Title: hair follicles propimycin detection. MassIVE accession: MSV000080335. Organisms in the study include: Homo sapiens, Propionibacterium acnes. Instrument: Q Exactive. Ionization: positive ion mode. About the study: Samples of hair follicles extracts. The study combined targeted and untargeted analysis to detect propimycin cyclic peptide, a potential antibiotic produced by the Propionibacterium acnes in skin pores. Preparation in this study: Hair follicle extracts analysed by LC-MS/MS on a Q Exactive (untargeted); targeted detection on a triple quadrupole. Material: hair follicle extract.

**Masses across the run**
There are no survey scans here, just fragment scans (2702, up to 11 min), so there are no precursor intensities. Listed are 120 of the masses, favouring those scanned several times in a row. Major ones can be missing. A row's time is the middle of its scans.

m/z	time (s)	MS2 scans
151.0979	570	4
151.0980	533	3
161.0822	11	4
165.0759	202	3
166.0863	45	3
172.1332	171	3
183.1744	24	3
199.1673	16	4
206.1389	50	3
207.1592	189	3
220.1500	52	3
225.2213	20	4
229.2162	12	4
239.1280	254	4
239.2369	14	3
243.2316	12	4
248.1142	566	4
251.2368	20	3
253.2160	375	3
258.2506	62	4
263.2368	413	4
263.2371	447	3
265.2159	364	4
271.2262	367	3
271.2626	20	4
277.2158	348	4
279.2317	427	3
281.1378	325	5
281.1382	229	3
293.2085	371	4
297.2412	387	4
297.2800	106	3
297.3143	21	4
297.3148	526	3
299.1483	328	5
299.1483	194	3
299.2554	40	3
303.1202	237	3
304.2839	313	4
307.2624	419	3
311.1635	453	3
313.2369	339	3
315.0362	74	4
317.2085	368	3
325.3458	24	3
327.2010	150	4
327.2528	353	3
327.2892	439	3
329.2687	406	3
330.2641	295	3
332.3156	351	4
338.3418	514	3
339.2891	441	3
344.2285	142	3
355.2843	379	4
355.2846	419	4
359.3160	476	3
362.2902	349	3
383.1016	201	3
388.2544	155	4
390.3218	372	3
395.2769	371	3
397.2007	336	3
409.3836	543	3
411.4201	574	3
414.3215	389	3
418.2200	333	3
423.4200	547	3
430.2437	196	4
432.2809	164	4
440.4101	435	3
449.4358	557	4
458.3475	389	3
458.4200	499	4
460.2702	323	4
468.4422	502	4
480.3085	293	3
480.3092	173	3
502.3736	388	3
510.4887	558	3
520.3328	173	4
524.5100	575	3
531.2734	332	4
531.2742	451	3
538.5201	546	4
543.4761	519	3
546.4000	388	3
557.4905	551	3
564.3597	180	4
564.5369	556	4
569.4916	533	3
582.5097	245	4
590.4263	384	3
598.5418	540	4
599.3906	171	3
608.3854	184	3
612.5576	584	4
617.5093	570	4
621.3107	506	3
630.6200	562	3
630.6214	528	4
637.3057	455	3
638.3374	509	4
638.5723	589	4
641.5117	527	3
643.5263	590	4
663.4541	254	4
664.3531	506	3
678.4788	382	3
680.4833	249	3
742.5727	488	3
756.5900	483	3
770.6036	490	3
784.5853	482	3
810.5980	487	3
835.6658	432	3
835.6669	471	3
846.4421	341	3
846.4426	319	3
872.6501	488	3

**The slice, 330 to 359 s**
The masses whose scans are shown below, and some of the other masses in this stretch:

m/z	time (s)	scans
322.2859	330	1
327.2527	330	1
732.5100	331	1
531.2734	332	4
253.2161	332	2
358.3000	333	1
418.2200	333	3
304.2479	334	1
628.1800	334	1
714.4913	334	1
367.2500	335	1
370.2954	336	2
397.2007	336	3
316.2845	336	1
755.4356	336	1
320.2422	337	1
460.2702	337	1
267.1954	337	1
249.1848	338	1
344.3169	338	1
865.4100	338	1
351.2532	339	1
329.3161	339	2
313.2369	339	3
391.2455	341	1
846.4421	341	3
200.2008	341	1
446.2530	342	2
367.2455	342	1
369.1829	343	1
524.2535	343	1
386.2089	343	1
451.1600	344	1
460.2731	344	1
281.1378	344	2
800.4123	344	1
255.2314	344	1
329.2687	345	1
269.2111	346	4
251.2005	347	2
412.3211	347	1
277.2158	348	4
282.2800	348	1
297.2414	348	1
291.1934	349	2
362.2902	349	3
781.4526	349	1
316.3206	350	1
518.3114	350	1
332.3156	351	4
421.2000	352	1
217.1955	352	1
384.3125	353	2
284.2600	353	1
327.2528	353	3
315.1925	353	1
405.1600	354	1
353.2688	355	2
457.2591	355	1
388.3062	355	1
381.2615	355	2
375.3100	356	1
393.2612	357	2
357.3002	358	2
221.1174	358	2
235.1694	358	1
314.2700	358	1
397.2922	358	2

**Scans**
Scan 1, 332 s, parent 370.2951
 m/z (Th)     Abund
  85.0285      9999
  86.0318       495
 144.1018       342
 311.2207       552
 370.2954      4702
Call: Lipid: CAR 14:1 (C21H39NO4, [M+H]+).
Peak formulas, by exact mass:
- m/z 85.0285 C4H5O2+
- m/z 311.2207 C18H31O4+ loss of C3H9N
- m/z 370.2954 precursor

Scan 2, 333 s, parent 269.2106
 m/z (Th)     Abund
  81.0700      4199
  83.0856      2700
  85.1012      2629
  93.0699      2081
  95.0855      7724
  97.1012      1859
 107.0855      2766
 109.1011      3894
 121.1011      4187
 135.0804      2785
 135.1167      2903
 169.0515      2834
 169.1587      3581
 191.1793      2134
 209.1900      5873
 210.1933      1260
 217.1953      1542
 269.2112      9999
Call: The ion is C16H29O3+.
Peak formulas, by exact mass:
- m/z 81.0700 C6H9+ loss of C10H20O3
- m/z 83.0856 C6H11+ loss of C10H18O3
- m/z 85.1012 C6H13+ loss of C10H16O3
- m/z 93.0699 C7H9+ loss of C9H20O3
- m/z 95.0855 C7H11+ loss of C9H18O3
- m/z 97.1012 C7H13+ loss of C9H16O3
- m/z 107.0855 C8H11+ loss of C8H18O3
- m/z 109.1011 C8H13+ loss of C8H16O3
- m/z 135.0804 C9H11O+
- m/z 169.1587 C11H21O+ loss of C5H8O2
- m/z 191.1793 C14H23+ loss of C2H6O3
- m/z 209.1900 C14H25O+ loss of C2H4O2
- m/z 269.2112 precursor

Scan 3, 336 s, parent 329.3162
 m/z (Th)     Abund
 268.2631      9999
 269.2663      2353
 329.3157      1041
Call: Likely N,N-dimethyl-3-(tetradecanoylamino)propan-1-amine oxide, CCCCCCCCCCCCCC(=O)NCCC[N+](C)(C)[O-] or a close isomer (C19H40N2O2, [M+H]+). Likely class: Fatty Acyls.
Peak formulas, by exact mass:
- m/z 268.2631 C17H34NO+ loss of C2H7NO
- m/z 329.3157 precursor

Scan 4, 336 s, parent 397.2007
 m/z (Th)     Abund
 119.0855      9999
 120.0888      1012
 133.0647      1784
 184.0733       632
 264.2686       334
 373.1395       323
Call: The ion is C24H29O5+.
Peak formulas, by exact mass:
- m/z 119.0855 C9H11+
- m/z 133.0647 C9H9O+
Possible structures for C24H30O6 [M+H-H2O]+ (probability):
- Dimethyldibenzylidene sorbitol, Cc1ccc(C2OC3COC(c4ccc(C)c(C)c4)OC3C(C(O)CO)O2)cc1C 0.21
- Cc1ccc(C)c(C2OC3COC(c4cc(C)ccc4C)OC3C(C(O)CO)O2)c1 0.07
- something else 0.72

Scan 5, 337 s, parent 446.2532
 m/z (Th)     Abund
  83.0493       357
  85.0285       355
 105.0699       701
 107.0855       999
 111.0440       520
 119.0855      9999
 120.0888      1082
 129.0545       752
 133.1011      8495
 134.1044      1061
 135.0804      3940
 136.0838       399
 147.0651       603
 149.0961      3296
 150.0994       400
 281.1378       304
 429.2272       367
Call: Ion C25H36NO6+, likely [M+NH4]+ of C25H32O6; structure open.
Peak formulas, by exact mass:
- m/z 105.0699 C8H9+
- m/z 107.0855 C8H11+
- m/z 111.0440 C6H7O2+
- m/z 119.0855 C9H11+
- m/z 129.0545 C6H9O3+
- m/z 133.1011 C10H13+
- m/z 135.0804 C9H11O+
- m/z 147.0651 C6H11O4+
- m/z 149.0961 C10H13O+
Possible structures for C25H32O6 [M+NH4]+ (probability):
- Cc1ccc(C2OC3COC(c4ccc(C(C)C)cc4)OC3C(C(O)CO)O2)cc1C 0.12
- Cc1ccc(C2OCC3OC(c4ccc(C(C)C)cc4)OC(C(O)CO)C3O2)cc1C 0.04
- something else 0.84

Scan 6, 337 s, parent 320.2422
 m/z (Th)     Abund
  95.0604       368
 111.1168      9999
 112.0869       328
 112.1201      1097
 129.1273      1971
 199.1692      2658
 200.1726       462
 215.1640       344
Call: Ion C16H34NO5+, likely [M+NH4]+ of C16H30O5; structure open.
Peak formulas, by exact mass:
- m/z 111.1168 C8H15+
- m/z 129.1273 C8H17O+ loss of C8H17NO4
- m/z 199.1692 C12H23O2+ loss of C4H11NO3

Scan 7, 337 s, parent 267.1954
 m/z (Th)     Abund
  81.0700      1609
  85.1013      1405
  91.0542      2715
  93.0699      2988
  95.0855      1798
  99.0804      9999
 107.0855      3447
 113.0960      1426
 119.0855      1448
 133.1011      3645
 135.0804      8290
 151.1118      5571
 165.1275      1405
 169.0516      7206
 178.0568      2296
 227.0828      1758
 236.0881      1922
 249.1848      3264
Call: Tentatively the lipid FA 16:3;O (C16H26O3, [M+H]+).
Peak formulas, by exact mass:
- m/z 81.0700 C6H9+ loss of C10H18O3
- m/z 85.1013 C6H13+ loss of C10H14O3
- m/z 91.0542 C7H7+ loss of C9H20O3
- m/z 93.0699 C7H9+ loss of C9H18O3
- m/z 95.0855 C7H11+ loss of C9H16O3
- m/z 99.0804 C6H11O+ loss of C10H16O2
- m/z 107.0855 C8H11+ loss of C8H16O3
- m/z 113.0960 C7H13O+ loss of C9H14O2
- m/z 119.0855 C9H11+ loss of C7H16O3
- m/z 133.1011 C10H13+ loss of C6H14O3
- m/z 135.0804 C9H11O+ loss of C7H16O2
- m/z 151.1118 C10H15O+ loss of C6H12O2
- m/z 165.1275 C11H17O+ loss of C5H10O2
- m/z 249.1848 C16H25O2+ loss of H2O

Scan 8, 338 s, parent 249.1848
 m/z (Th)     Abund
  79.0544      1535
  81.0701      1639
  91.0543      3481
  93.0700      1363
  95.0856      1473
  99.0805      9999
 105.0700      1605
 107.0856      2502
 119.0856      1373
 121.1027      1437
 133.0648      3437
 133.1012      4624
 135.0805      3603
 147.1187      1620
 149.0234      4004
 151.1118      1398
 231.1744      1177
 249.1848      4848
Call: Elutes with scan 7, and the two masses fit one molecule, C16H26O3, as [M+H]+ there and [M+H-H2O]+ here. That would make the ion C16H25O2+.
Peak formulas, by exact mass:
- m/z 79.0544 C6H7+ loss of C10H18O2
- m/z 81.0701 C6H9+ loss of C10H16O2
- m/z 91.0543 C7H7+ loss of C9H18O2
- m/z 93.0700 C7H9+ loss of C9H16O2
- m/z 95.0856 C7H11+ loss of C9H14O2
- m/z 99.0805 C6H11O+ loss of C10H14O
- m/z 105.0700 C8H9+ loss of C8H16O2
- m/z 107.0856 C8H11+ loss of C8H14O2
- m/z 119.0856 C9H11+ loss of C7H14O2
- m/z 133.0648 C9H9O+ loss of C7H16O
- m/z 133.1012 C10H13+ loss of C6H12O2
- m/z 135.0805 C9H11O+ loss of C7H14O
- m/z 151.1118 C10H15O+ loss of C6H10O
- m/z 231.1744 C16H23O+ loss of H2O
- m/z 249.1848 precursor

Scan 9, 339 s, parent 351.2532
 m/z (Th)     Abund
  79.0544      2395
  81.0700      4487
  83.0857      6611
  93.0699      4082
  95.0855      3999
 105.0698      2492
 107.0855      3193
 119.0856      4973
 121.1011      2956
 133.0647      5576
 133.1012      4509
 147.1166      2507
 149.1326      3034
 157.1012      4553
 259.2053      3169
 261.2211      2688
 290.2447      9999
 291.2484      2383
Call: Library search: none. Candidate ion formulas, none certain: C21H35O4+ 0.82. If right, neutral C21H34O4, [M+H]+. Under C21H35O4+: assigned ions: 261.2211 C18H29O+, 259.2053 C18H27O+, 157.1012 C12H13+, 147.1166 C11H15+, 133.1012 C10H13+, 133.0647 C9H9O+, 119.0856 C9H11+, 107.0855 C8H11+, 105.0698 C8H9+, 95.0855 C7H11+, 93.0699 C7H9+, 83.0857 C6H11+, 81.0700 C6H9+, 79.0544 C6H7+.

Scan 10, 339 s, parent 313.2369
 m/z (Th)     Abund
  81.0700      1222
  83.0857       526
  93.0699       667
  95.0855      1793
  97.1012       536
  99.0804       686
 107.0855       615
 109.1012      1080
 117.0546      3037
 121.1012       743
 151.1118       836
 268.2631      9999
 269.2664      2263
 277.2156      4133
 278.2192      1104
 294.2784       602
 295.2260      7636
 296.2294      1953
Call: The ion is C18H33O4+. A better scan would help confirm this.
Peak formulas, by exact mass:
- m/z 81.0700 C6H9+
- m/z 83.0857 C6H11+
- m/z 93.0699 C7H9+
- m/z 95.0855 C7H11+
- m/z 97.1012 C7H13+
- m/z 99.0804 C6H11O+
- m/z 107.0855 C8H11+
- m/z 109.1012 C8H13+
- m/z 117.0546 C5H9O3+ loss of C13H24O
- m/z 151.1118 C10H15O+ loss of C8H18O3
- m/z 277.2156 C18H29O2+ loss of 2 H2O
- m/z 295.2260 C18H31O3+ loss of H2O

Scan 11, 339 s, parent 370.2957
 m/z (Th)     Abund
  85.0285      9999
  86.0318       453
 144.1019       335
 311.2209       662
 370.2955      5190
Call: Lipid: CAR 14:1 (C21H39NO4, [M+H]+). Double-bond position and branching are not determined.
Peak formulas, by exact mass:
- m/z 85.0285 C4H5O2+
- m/z 311.2209 C18H31O4+ loss of C3H9N
- m/z 370.2955 precursor

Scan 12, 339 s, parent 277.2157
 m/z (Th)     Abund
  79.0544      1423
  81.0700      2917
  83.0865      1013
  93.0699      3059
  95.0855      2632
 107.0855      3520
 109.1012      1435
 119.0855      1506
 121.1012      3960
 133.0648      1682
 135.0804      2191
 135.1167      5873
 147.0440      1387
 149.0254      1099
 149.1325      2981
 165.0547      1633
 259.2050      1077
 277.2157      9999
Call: The ion is C18H29O2+. Likely class: Fatty Acyls.
Peak formulas, by exact mass:
- m/z 79.0544 C6H7+ loss of C12H22O2
- m/z 81.0700 C6H9+ loss of C12H20O2
- m/z 83.0865 C6H11+ loss of C12H18O2
- m/z 93.0699 C7H9+ loss of C11H20O2
- m/z 95.0855 C7H11+ loss of C11H18O2
- m/z 107.0855 C8H11+ loss of C10H18O2
- m/z 109.1012 C8H13+ loss of C10H16O2
- m/z 119.0855 C9H11+ loss of C9H18O2
- m/z 133.0648 C9H9O+ loss of C9H20O
- m/z 135.0804 C9H11O+ loss of C9H18O
- m/z 259.2050 C18H27O+ loss of H2O
- m/z 277.2157 precursor

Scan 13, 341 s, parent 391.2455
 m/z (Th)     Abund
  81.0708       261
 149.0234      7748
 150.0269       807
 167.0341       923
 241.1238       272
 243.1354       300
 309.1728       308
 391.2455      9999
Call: Ion formula probably C21H36NaO5+.
Peak formulas, by exact mass:
- m/z 149.0234 C8H5O3+
- m/z 167.0341 C8H7O4+
- m/z 391.2455 precursor

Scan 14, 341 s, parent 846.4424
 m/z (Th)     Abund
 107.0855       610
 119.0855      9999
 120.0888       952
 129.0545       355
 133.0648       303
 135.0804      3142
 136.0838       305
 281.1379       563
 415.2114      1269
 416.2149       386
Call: Ion formula probably C48H64NO12+. Another ion of the same compound would help confirm this.
Peak formulas, by exact mass:
- m/z 107.0855 C8H11+
- m/z 119.0855 C9H11+
- m/z 135.0804 C9H11O+
- m/z 281.1379 C15H21O5+
- m/z 415.2114 C24H31O6+

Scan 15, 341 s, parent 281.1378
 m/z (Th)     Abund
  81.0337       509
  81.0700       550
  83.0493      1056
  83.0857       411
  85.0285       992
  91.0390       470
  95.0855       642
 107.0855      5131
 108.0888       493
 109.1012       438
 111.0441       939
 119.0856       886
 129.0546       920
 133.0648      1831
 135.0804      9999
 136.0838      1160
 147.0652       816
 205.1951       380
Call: The ion is C15H21O5+.
Peak formulas, by exact mass:
- m/z 81.0337 C5H5O+
- m/z 81.0700 C6H9+
- m/z 83.0493 C5H7O+ loss of C10H14O4
- m/z 83.0857 C6H11+ loss of C9H10O5
- m/z 85.0285 C4H5O2+ loss of C11H16O3
- m/z 91.0390 C3H7O3+ loss of C12H14O2
- m/z 95.0855 C7H11+ loss of C8H10O5
- m/z 107.0855 C8H11+ loss of C7H10O5
- m/z 109.1012 C8H13+ loss of C7H8O5
- m/z 111.0441 C6H7O2+ loss of C9H14O3
- m/z 119.0856 C9H11+ loss of C6H10O5
- m/z 129.0546 C6H9O3+ loss of C9H12O2
- m/z 133.0648 C9H9O+ loss of C6H12O4
- m/z 135.0804 C9H11O+ loss of C6H10O4
- m/z 147.0652 C6H11O4+ loss of C9H10O
Possible structures for C15H22O6 [M+H-H2O]+ (probability):
- Cc1ccc(C2OC(CO)C(O)C(C(O)CO)O2)cc1C 0.09
- Cc1ccc(C2OCC(O)C(C(O)C(O)CO)O2)c(C)c1 0.05
- something else 0.86

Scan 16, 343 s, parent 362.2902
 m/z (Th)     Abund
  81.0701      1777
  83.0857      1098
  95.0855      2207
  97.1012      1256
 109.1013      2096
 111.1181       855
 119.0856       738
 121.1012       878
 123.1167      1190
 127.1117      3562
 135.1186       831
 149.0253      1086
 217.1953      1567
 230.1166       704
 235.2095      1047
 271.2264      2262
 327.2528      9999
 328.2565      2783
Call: Ion C19H40NO5+, likely [M+NH4]+ of C19H36O5; structure open. A better scan would help confirm this.
Peak formulas, by exact mass:
- m/z 81.0701 C6H9+
- m/z 83.0857 C6H11+
- m/z 95.0855 C7H11+
- m/z 97.1012 C7H13+
- m/z 109.1013 C8H13+
- m/z 119.0856 C9H11+
- m/z 127.1117 C8H15O+
- m/z 217.1953 C16H25+
- m/z 271.2264 C16H31O3+ loss of C3H9NO2
- m/z 327.2528 C19H35O4+ loss of H2O + NH3

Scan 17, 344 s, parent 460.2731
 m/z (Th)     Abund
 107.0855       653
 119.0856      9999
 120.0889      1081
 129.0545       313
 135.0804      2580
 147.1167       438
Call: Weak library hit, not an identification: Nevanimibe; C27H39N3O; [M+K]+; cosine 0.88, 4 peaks. No confident formula. Fragments with one fitting formula: 119.0856 C9H11+, 107.0855 C8H11+.

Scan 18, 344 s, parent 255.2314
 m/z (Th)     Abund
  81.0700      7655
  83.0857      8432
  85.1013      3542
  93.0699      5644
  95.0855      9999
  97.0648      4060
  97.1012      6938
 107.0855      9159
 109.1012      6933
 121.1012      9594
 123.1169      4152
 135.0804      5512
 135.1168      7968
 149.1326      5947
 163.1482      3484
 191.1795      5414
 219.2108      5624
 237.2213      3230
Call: The ion is C16H31O2+. Likely class: Fatty Acyls.
Peak formulas, by exact mass:
- m/z 81.0700 C6H9+ loss of C10H22O2
- m/z 83.0857 C6H11+ loss of C10H20O2
- m/z 85.1013 C6H13+ loss of C10H18O2
- m/z 93.0699 C7H9+
- m/z 95.0855 C7H11+ loss of C9H20O2
- m/z 97.0648 C6H9O+ loss of C10H22O
- m/z 97.1012 C7H13+ loss of C9H18O2
- m/z 107.0855 C8H11+
- m/z 109.1012 C8H13+ loss of C8H18O2
- m/z 191.1795 C14H23+
- m/z 219.2108 C16H27+ loss of 2 H2O
- m/z 237.2213 C16H29O+ loss of H2O

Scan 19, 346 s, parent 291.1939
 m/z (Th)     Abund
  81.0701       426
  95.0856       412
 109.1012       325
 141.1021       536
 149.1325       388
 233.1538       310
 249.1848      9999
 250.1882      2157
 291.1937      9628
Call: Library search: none. Candidate ion formulas, none certain: C18H27O3+ 0.74. Under C18H27O3+: assigned ions: 249.1848 C16H25O2+, 95.0856 C7H11+, 81.0701 C6H9+.

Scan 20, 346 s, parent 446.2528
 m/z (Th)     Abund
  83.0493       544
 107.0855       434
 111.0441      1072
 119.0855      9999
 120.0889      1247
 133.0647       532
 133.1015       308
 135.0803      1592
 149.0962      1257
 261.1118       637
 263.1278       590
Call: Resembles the [M+NH4]+ spectrum of Eplerenone (COC(=O)C1C=C2CC(=O)CCC2(C)C23OC2CC2(C)C(CCC24CCC(=O)O4)C13, m/z 432.2381); the precursor differs by +CH2. 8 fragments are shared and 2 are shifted. Likely C25H32O6, observed as [M+NH4]+. Treat the relationship as a lead only.
Peak formulas, by exact mass:
- m/z 83.0493 C5H7O+
- m/z 107.0855 C8H11+
- m/z 111.0441 C6H7O2+
- m/z 119.0855 C9H11+
- m/z 133.0647 C9H9O+
- m/z 133.1015 C10H13+
- m/z 135.0803 C9H11O+
- m/z 149.0962 C10H13O+

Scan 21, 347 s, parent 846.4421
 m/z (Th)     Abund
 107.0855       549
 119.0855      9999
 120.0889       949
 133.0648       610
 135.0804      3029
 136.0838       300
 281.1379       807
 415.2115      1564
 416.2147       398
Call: Ion formula probably C48H64NO12+. Another ion of the same compound would help confirm this.
Peak formulas, by exact mass:
- m/z 107.0855 C8H11+
- m/z 119.0855 C9H11+
- m/z 133.0648 C9H9O+
- m/z 135.0804 C9H11O+
- m/z 281.1379 C15H21O5+
- m/z 415.2115 C24H31O6+

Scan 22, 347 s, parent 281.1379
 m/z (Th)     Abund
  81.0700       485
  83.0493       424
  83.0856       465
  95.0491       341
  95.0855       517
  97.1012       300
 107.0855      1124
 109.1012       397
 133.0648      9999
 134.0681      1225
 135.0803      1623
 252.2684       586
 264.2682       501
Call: The ion is C15H21O5+.
Peak formulas, by exact mass:
- m/z 81.0700 C6H9+
- m/z 83.0493 C5H7O+ loss of C10H14O4
- m/z 83.0856 C6H11+ loss of C9H10O5
- m/z 95.0855 C7H11+ loss of C8H10O5
- m/z 107.0855 C8H11+ loss of C7H10O5
- m/z 133.0648 C9H9O+ loss of C6H12O4
- m/z 135.0803 C9H11O+ loss of C6H10O4

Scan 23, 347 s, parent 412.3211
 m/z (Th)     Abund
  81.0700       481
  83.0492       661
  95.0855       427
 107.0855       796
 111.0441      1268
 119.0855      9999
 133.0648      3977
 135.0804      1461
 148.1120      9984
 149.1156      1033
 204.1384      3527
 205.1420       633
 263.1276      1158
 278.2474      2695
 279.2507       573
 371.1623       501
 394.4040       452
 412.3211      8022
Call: Ion formula probably C27H42NO2+.
Peak formulas, by exact mass:
- m/z 81.0700 C6H9+
- m/z 83.0492 C5H7O+
- m/z 95.0855 C7H11+
- m/z 107.0855 C8H11+
- m/z 111.0441 C6H7O2+
- m/z 119.0855 C9H11+
- m/z 133.0648 C9H9O+
- m/z 135.0804 C9H11O+
- m/z 148.1120 C10H14N+
- m/z 204.1384 C13H18NO+
- m/z 278.2474 C18H32NO+ loss of C9H10O
- m/z 412.3211 precursor

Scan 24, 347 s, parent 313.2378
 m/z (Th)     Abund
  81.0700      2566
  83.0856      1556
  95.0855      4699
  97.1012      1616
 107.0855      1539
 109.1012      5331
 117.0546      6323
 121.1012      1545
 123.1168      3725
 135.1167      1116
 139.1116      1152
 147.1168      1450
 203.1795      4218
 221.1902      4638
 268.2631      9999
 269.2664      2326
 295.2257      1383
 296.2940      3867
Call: Ion formula probably C18H33O4+. A better scan would help confirm this.
Peak formulas, by exact mass:
- m/z 81.0700 C6H9+
- m/z 83.0856 C6H11+
- m/z 95.0855 C7H11+
- m/z 97.1012 C7H13+
- m/z 107.0855 C8H11+
- m/z 109.1012 C8H13+
- m/z 117.0546 C5H9O3+ loss of C13H24O
- m/z 139.1116 C9H15O+ loss of C9H18O3
- m/z 147.1168 C11H15+
- m/z 203.1795 C15H23+
- m/z 221.1902 C15H25O+ loss of C3H8O3
- m/z 295.2257 C18H31O3+ loss of H2O

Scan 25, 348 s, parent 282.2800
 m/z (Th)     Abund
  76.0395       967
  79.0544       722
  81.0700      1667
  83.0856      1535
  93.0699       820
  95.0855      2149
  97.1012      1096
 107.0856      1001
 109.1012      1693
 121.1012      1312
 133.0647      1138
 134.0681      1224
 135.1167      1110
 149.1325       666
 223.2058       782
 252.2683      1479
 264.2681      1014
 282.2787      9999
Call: The ion is C18H36NO+.
Peak formulas, by exact mass:
- m/z 79.0544 C6H7+
- m/z 81.0700 C6H9+
- m/z 83.0856 C6H11+ loss of C12H25NO
- m/z 93.0699 C7H9+
- m/z 95.0855 C7H11+ loss of C11H25NO
- m/z 97.1012 C7H13+ loss of C11H23NO
- m/z 107.0856 C8H11+
- m/z 109.1012 C8H13+ loss of C10H23NO
- m/z 223.2058 C15H27O+ loss of C3H9N
- m/z 252.2683 C17H34N+ loss of CH2O
- m/z 264.2681 C18H34N+ loss of H2O
- m/z 282.2787 precursor

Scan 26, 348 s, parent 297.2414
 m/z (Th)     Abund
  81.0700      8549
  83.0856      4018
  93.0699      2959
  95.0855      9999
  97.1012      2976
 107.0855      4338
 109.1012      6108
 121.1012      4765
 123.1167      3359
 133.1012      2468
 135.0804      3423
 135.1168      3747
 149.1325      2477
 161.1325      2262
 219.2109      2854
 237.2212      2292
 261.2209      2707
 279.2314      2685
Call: The ion is C18H33O3+.
Peak formulas, by exact mass:
- m/z 81.0700 C6H9+
- m/z 83.0856 C6H11+
- m/z 93.0699 C7H9+
- m/z 95.0855 C7H11+
- m/z 97.1012 C7H13+
- m/z 107.0855 C8H11+ loss of C10H22O3
- m/z 109.1012 C8H13+ loss of C10H20O3
- m/z 133.1012 C10H13+
- m/z 135.0804 C9H11O+
- m/z 161.1325 C12H17+
- m/z 219.2109 C16H27+ loss of C2H6O3
- m/z 237.2212 C16H29O+ loss of C2H4O2
- m/z 261.2209 C18H29O+ loss of 2 H2O
- m/z 279.2314 C18H31O2+ loss of H2O

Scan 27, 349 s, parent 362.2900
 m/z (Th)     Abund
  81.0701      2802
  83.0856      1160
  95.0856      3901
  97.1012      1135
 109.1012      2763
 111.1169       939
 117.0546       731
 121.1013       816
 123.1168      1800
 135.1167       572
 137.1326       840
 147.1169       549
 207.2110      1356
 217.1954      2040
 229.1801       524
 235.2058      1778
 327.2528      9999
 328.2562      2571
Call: Ion C19H40NO5+, likely [M+NH4]+ of C19H36O5; structure open.
Peak formulas, by exact mass:
- m/z 81.0701 C6H9+
- m/z 83.0856 C6H11+
- m/z 95.0856 C7H11+
- m/z 97.1012 C7H13+
- m/z 109.1012 C8H13+
- m/z 111.1169 C8H15+
- m/z 117.0546 C5H9O3+
- m/z 137.1326 C10H17+
- m/z 147.1169 C11H15+
- m/z 217.1954 C16H25+
- m/z 229.1801 C13H25O3+ loss of C6H15NO2
- m/z 235.2058 C16H27O+
- m/z 327.2528 C19H35O4+ loss of H2O + NH3

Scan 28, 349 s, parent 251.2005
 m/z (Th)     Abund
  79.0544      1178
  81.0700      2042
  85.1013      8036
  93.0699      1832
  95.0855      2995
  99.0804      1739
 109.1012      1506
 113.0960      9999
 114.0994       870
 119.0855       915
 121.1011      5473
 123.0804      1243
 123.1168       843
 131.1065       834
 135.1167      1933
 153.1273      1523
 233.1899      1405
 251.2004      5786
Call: The ion is C16H27O2+.
Peak formulas, by exact mass:
- m/z 79.0544 C6H7+ loss of C10H20O2
- m/z 81.0700 C6H9+ loss of C10H18O2
- m/z 85.1013 C6H13+ loss of C10H14O2
- m/z 93.0699 C7H9+ loss of C9H18O2
- m/z 95.0855 C7H11+ loss of C9H16O2
- m/z 99.0804 C6H11O+ loss of C10H16O
- m/z 109.1012 C8H13+ loss of C8H14O2
- m/z 113.0960 C7H13O+ loss of C9H14O
- m/z 119.0855 C9H11+ loss of C7H16O2
- m/z 123.0804 C8H11O+ loss of C8H16O
- m/z 131.1065 C7H15O2+ loss of C9H12
- m/z 153.1273 C10H17O+ loss of C6H10O
- m/z 233.1899 C16H25O+ loss of H2O
- m/z 251.2004 precursor

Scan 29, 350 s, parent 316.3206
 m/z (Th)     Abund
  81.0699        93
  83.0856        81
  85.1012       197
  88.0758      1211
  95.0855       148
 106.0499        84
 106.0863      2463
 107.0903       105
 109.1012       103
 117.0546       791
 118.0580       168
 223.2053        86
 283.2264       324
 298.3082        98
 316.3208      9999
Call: The ion is C19H42NO2+.
Peak formulas, by exact mass:
- m/z 85.1012 C6H13+
- m/z 95.0855 C7H11+
- m/z 109.1012 C8H13+
- m/z 316.3208 precursor

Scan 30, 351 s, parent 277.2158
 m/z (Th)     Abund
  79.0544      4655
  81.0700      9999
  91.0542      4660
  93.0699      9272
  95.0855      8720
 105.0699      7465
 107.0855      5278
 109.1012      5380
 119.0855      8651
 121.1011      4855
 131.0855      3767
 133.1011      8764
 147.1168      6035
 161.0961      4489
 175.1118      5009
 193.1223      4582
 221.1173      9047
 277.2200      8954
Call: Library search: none. No confident formula. Fragments with one fitting formula: 147.1168 C11H15+, 133.1011 C10H13+, 131.0855 C10H11+, 119.0855 C9H11+, 109.1012 C8H13+, 107.0855 C8H11+, 105.0699 C8H9+, 95.0855 C7H11+, 93.0699 C7H9+, 91.0542 C7H7+, 81.0700 C6H9+, 79.0544 C6H7+. Often a marker: 91.0542 (benzyl or tropylium); isomers are possible.

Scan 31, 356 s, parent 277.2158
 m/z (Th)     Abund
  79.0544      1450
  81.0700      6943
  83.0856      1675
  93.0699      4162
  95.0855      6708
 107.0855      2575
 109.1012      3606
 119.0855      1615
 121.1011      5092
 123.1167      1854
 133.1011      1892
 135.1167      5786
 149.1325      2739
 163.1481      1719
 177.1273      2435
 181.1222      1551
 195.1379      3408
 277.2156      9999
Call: The ion is C18H29O2+.
Peak formulas, by exact mass:
- m/z 79.0544 C6H7+ loss of C12H22O2
- m/z 81.0700 C6H9+ loss of C12H20O2
- m/z 83.0856 C6H11+ loss of C12H18O2
- m/z 93.0699 C7H9+ loss of C11H20O2
- m/z 95.0855 C7H11+ loss of C11H18O2
- m/z 107.0855 C8H11+ loss of C10H18O2
- m/z 109.1012 C8H13+ loss of C10H16O2
- m/z 119.0855 C9H11+ loss of C9H18O2
- m/z 133.1011 C10H13+ loss of C8H16O2
- m/z 163.1481 C12H19+ loss of C6H10O2
- m/z 177.1273 C12H17O+ loss of C6H12O
- m/z 181.1222 C11H17O2+ loss of C7H12
- m/z 195.1379 C12H19O2+ loss of C6H10
- m/z 277.2156 precursor

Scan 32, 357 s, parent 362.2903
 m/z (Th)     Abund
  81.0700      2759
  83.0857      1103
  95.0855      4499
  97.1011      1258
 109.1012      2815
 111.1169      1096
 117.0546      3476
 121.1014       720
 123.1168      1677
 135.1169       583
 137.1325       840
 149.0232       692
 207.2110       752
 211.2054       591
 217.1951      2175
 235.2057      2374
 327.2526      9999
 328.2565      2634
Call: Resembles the [M+NH4]+ spectrum of MG 15:0;O (m/z 350.2901); the precursor differs by +C. (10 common, 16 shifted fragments) Likely C19H36O5, observed as [M+NH4]+. The link is tentative.
Peak formulas, by exact mass:
- m/z 81.0700 C6H9+
- m/z 83.0857 C6H11+
- m/z 95.0855 C7H11+
- m/z 97.1011 C7H13+
- m/z 109.1012 C8H13+
- m/z 111.1169 C8H15+
- m/z 117.0546 C5H9O3+
- m/z 217.1951 C16H25+
- m/z 235.2057 C16H27O+
- m/z 327.2526 C19H35O4+ loss of H2O + NH3

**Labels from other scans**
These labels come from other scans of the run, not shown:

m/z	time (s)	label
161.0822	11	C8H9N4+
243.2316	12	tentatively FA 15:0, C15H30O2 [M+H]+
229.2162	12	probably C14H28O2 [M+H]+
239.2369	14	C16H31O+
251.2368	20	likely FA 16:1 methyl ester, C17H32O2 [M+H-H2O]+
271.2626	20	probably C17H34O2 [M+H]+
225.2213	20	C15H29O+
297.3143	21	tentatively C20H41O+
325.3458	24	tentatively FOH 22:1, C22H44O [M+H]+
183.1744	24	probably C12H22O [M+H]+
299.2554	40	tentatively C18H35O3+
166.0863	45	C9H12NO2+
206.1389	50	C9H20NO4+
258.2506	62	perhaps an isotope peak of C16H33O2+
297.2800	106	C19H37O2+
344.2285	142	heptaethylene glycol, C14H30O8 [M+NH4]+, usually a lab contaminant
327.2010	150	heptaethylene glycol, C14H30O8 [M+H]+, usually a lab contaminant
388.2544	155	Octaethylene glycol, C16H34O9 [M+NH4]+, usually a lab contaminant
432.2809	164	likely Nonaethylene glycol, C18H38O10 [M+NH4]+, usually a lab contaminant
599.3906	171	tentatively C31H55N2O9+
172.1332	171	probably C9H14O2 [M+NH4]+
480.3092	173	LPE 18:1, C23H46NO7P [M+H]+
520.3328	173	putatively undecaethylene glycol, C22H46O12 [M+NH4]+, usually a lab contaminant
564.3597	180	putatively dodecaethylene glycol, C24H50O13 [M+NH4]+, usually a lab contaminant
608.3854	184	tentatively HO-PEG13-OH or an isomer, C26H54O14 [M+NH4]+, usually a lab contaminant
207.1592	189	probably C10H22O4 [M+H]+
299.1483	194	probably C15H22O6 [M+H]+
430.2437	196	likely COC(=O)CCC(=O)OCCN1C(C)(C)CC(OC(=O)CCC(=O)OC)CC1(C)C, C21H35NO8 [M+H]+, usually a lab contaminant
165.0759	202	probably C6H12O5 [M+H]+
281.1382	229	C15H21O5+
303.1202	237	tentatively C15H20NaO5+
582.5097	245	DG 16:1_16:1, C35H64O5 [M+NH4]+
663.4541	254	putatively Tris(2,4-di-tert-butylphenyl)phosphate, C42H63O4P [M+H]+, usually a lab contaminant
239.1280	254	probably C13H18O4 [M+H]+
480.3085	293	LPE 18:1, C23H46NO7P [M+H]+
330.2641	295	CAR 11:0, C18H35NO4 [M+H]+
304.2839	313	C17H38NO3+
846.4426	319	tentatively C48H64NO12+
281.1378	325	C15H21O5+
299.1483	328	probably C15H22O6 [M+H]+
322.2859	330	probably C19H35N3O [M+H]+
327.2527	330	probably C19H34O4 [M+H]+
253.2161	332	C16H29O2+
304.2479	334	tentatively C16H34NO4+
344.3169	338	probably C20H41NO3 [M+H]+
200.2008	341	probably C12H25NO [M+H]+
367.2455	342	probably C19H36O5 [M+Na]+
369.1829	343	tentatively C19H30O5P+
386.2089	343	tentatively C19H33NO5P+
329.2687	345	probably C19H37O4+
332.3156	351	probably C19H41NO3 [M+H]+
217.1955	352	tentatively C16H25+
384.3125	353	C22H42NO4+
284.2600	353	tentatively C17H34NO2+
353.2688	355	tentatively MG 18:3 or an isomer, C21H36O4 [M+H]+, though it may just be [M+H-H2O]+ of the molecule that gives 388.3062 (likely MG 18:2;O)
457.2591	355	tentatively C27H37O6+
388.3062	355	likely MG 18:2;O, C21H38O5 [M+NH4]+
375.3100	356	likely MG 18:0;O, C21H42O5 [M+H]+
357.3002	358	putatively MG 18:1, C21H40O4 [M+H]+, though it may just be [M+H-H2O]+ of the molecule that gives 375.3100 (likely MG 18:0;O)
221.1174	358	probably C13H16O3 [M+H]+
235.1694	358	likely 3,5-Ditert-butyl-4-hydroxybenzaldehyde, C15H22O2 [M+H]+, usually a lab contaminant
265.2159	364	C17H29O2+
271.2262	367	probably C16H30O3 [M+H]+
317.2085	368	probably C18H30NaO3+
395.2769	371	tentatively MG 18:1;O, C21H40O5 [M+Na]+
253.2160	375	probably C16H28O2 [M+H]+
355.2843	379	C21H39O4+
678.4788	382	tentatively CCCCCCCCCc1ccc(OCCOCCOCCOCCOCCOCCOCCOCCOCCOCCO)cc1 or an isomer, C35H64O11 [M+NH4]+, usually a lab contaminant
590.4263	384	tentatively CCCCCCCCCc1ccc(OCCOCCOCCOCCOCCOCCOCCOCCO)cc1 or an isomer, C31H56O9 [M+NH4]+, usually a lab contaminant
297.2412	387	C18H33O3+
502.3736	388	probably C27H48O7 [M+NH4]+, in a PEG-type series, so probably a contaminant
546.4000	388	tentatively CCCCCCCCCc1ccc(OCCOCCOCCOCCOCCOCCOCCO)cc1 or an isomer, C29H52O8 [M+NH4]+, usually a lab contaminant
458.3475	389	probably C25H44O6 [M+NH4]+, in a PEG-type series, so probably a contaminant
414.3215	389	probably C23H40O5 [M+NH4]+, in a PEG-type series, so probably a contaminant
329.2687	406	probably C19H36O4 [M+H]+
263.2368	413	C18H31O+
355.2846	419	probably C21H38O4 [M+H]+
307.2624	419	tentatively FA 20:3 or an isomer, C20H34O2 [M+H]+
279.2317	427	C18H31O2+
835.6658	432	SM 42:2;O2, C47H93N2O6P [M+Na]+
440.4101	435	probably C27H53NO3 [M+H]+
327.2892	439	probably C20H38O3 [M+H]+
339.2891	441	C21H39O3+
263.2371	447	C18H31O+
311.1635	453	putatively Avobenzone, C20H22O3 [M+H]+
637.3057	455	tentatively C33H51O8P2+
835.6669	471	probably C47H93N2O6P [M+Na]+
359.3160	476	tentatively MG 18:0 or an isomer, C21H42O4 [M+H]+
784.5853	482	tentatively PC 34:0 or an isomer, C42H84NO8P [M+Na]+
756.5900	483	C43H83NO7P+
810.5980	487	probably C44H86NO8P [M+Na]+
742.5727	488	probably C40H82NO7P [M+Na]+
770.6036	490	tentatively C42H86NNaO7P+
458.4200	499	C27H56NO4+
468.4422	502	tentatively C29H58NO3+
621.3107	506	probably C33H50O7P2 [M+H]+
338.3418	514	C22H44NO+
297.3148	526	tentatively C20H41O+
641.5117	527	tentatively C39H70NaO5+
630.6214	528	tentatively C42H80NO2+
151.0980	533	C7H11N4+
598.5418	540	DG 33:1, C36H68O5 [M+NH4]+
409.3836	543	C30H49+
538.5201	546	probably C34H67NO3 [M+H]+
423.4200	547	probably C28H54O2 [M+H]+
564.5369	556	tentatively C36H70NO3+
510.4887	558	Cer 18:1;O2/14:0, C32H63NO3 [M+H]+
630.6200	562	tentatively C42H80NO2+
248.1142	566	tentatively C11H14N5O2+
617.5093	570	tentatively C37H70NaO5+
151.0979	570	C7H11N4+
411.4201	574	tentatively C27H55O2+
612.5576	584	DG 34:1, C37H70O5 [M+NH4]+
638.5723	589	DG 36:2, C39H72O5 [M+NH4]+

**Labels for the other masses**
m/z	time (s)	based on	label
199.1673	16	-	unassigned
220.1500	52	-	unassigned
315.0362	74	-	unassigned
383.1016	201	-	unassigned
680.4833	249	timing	probably [M+NH4]+ of the molecule that gives 663.4541 (putatively Tris(2,4-di-tert-butylphenyl)phosphate), usually a lab contaminant
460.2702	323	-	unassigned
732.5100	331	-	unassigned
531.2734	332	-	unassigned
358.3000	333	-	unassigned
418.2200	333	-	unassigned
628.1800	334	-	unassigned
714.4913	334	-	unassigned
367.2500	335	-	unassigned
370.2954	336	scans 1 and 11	CAR 14:1, C21H39NO4 [M+H]+
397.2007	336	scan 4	C24H29O5+
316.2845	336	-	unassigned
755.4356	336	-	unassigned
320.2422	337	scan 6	probably C16H30O5 [M+NH4]+
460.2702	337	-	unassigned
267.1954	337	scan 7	tentatively FA 16:3;O, C16H26O3 [M+H]+
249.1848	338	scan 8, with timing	probably [M+H-H2O]+ of the molecule that gives 267.1954 (tentatively FA 16:3;O)
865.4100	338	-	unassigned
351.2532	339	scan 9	unassigned
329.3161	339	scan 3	likely N,N-dimethyl-3-(tetradecanoylamino)propan-1-amine oxide or an isomer, C19H40N2O2 [M+H]+, usually a lab contaminant
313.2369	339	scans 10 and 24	probably C18H33O4+
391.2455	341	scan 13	tentatively C21H36NaO5+
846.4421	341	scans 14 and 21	tentatively C48H64NO12+
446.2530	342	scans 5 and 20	probably C25H32O6 [M+NH4]+
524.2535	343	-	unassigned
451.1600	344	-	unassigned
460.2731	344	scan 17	unassigned
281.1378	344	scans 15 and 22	C15H21O5+
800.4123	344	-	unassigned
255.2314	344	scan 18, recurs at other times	C16H31O2+ (perhaps background, or a peak's tail)
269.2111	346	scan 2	C16H29O3+
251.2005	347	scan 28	C16H27O2+
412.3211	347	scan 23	tentatively C27H42NO2+
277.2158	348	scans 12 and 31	C18H29O2+
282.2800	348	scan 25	C18H36NO+
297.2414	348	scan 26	C18H33O3+
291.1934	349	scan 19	unassigned
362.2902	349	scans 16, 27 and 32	probably C19H36O5 [M+NH4]+
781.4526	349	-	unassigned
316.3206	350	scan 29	C19H42NO2+
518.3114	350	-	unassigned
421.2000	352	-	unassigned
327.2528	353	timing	probably [M+H-H2O]+ of the molecule that gives 362.2902 (C19H36O5)
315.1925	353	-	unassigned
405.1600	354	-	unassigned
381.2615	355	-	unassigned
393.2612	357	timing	probably [M+Na]+ of the molecule that gives 388.3062 (likely MG 18:2;O)
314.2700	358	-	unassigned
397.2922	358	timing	probably [M+Na]+ of the molecule that gives 375.3100 (likely MG 18:0;O)
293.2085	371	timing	probably [M+Na]+ of the molecule that gives 271.2262 (C16H30O3)
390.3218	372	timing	probably [M+NH4]+ of the molecule that gives 395.2769 (tentatively MG 18:1;O)
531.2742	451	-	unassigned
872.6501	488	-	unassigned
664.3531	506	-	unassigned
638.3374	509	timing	probably [M+NH4]+ of the molecule that gives 621.3107 (C33H50O7P2)
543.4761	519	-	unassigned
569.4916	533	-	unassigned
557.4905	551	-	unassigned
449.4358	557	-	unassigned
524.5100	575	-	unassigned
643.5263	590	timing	probably [M+Na]+ of the molecule that gives 638.5723 (DG 36:2)

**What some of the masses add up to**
- At 254 s, 2 masses probably come from one molecule, putatively Tris(2,4-di-tert-butylphenyl)phosphate (C42H63O4P), usually a lab contaminant: 663.4541 [M+H]+ and 680.4833 [M+NH4]+.
- At 337 s, 2 masses probably come from one molecule, tentatively FA 16:3;O (C16H26O3): 267.1954 [M+H]+ and 249.1848 [M+H-H2O]+.
- At 349 s, 2 masses probably come from one molecule, C19H36O5: 362.2902 [M+NH4]+ and 327.2528 [M+H-H2O]+.
- At 355 s, 2 masses probably come from one molecule, likely MG 18:2;O (C21H38O5): 388.3062 [M+NH4]+ and 393.2612 [M+Na]+.
- At 356 s, 2 masses probably come from one molecule, likely MG 18:0;O (C21H42O5): 375.3100 [M+H]+ and 397.2922 [M+Na]+.
- At 367 s, 2 masses probably come from one molecule, C16H30O3: 271.2262 [M+H]+ and 293.2085 [M+Na]+.
- At 371 s, 2 masses probably come from one molecule, tentatively MG 18:1;O (C21H40O5): 395.2769 [M+Na]+ and 390.3218 [M+NH4]+.
- At 506 s, 2 masses probably come from one molecule, C33H50O7P2: 621.3107 [M+H]+ and 638.3374 [M+NH4]+.
- At 589 s, 2 masses probably come from one molecule, DG 36:2 (C39H72O5): 638.5723 [M+NH4]+ and 643.5263 [M+Na]+.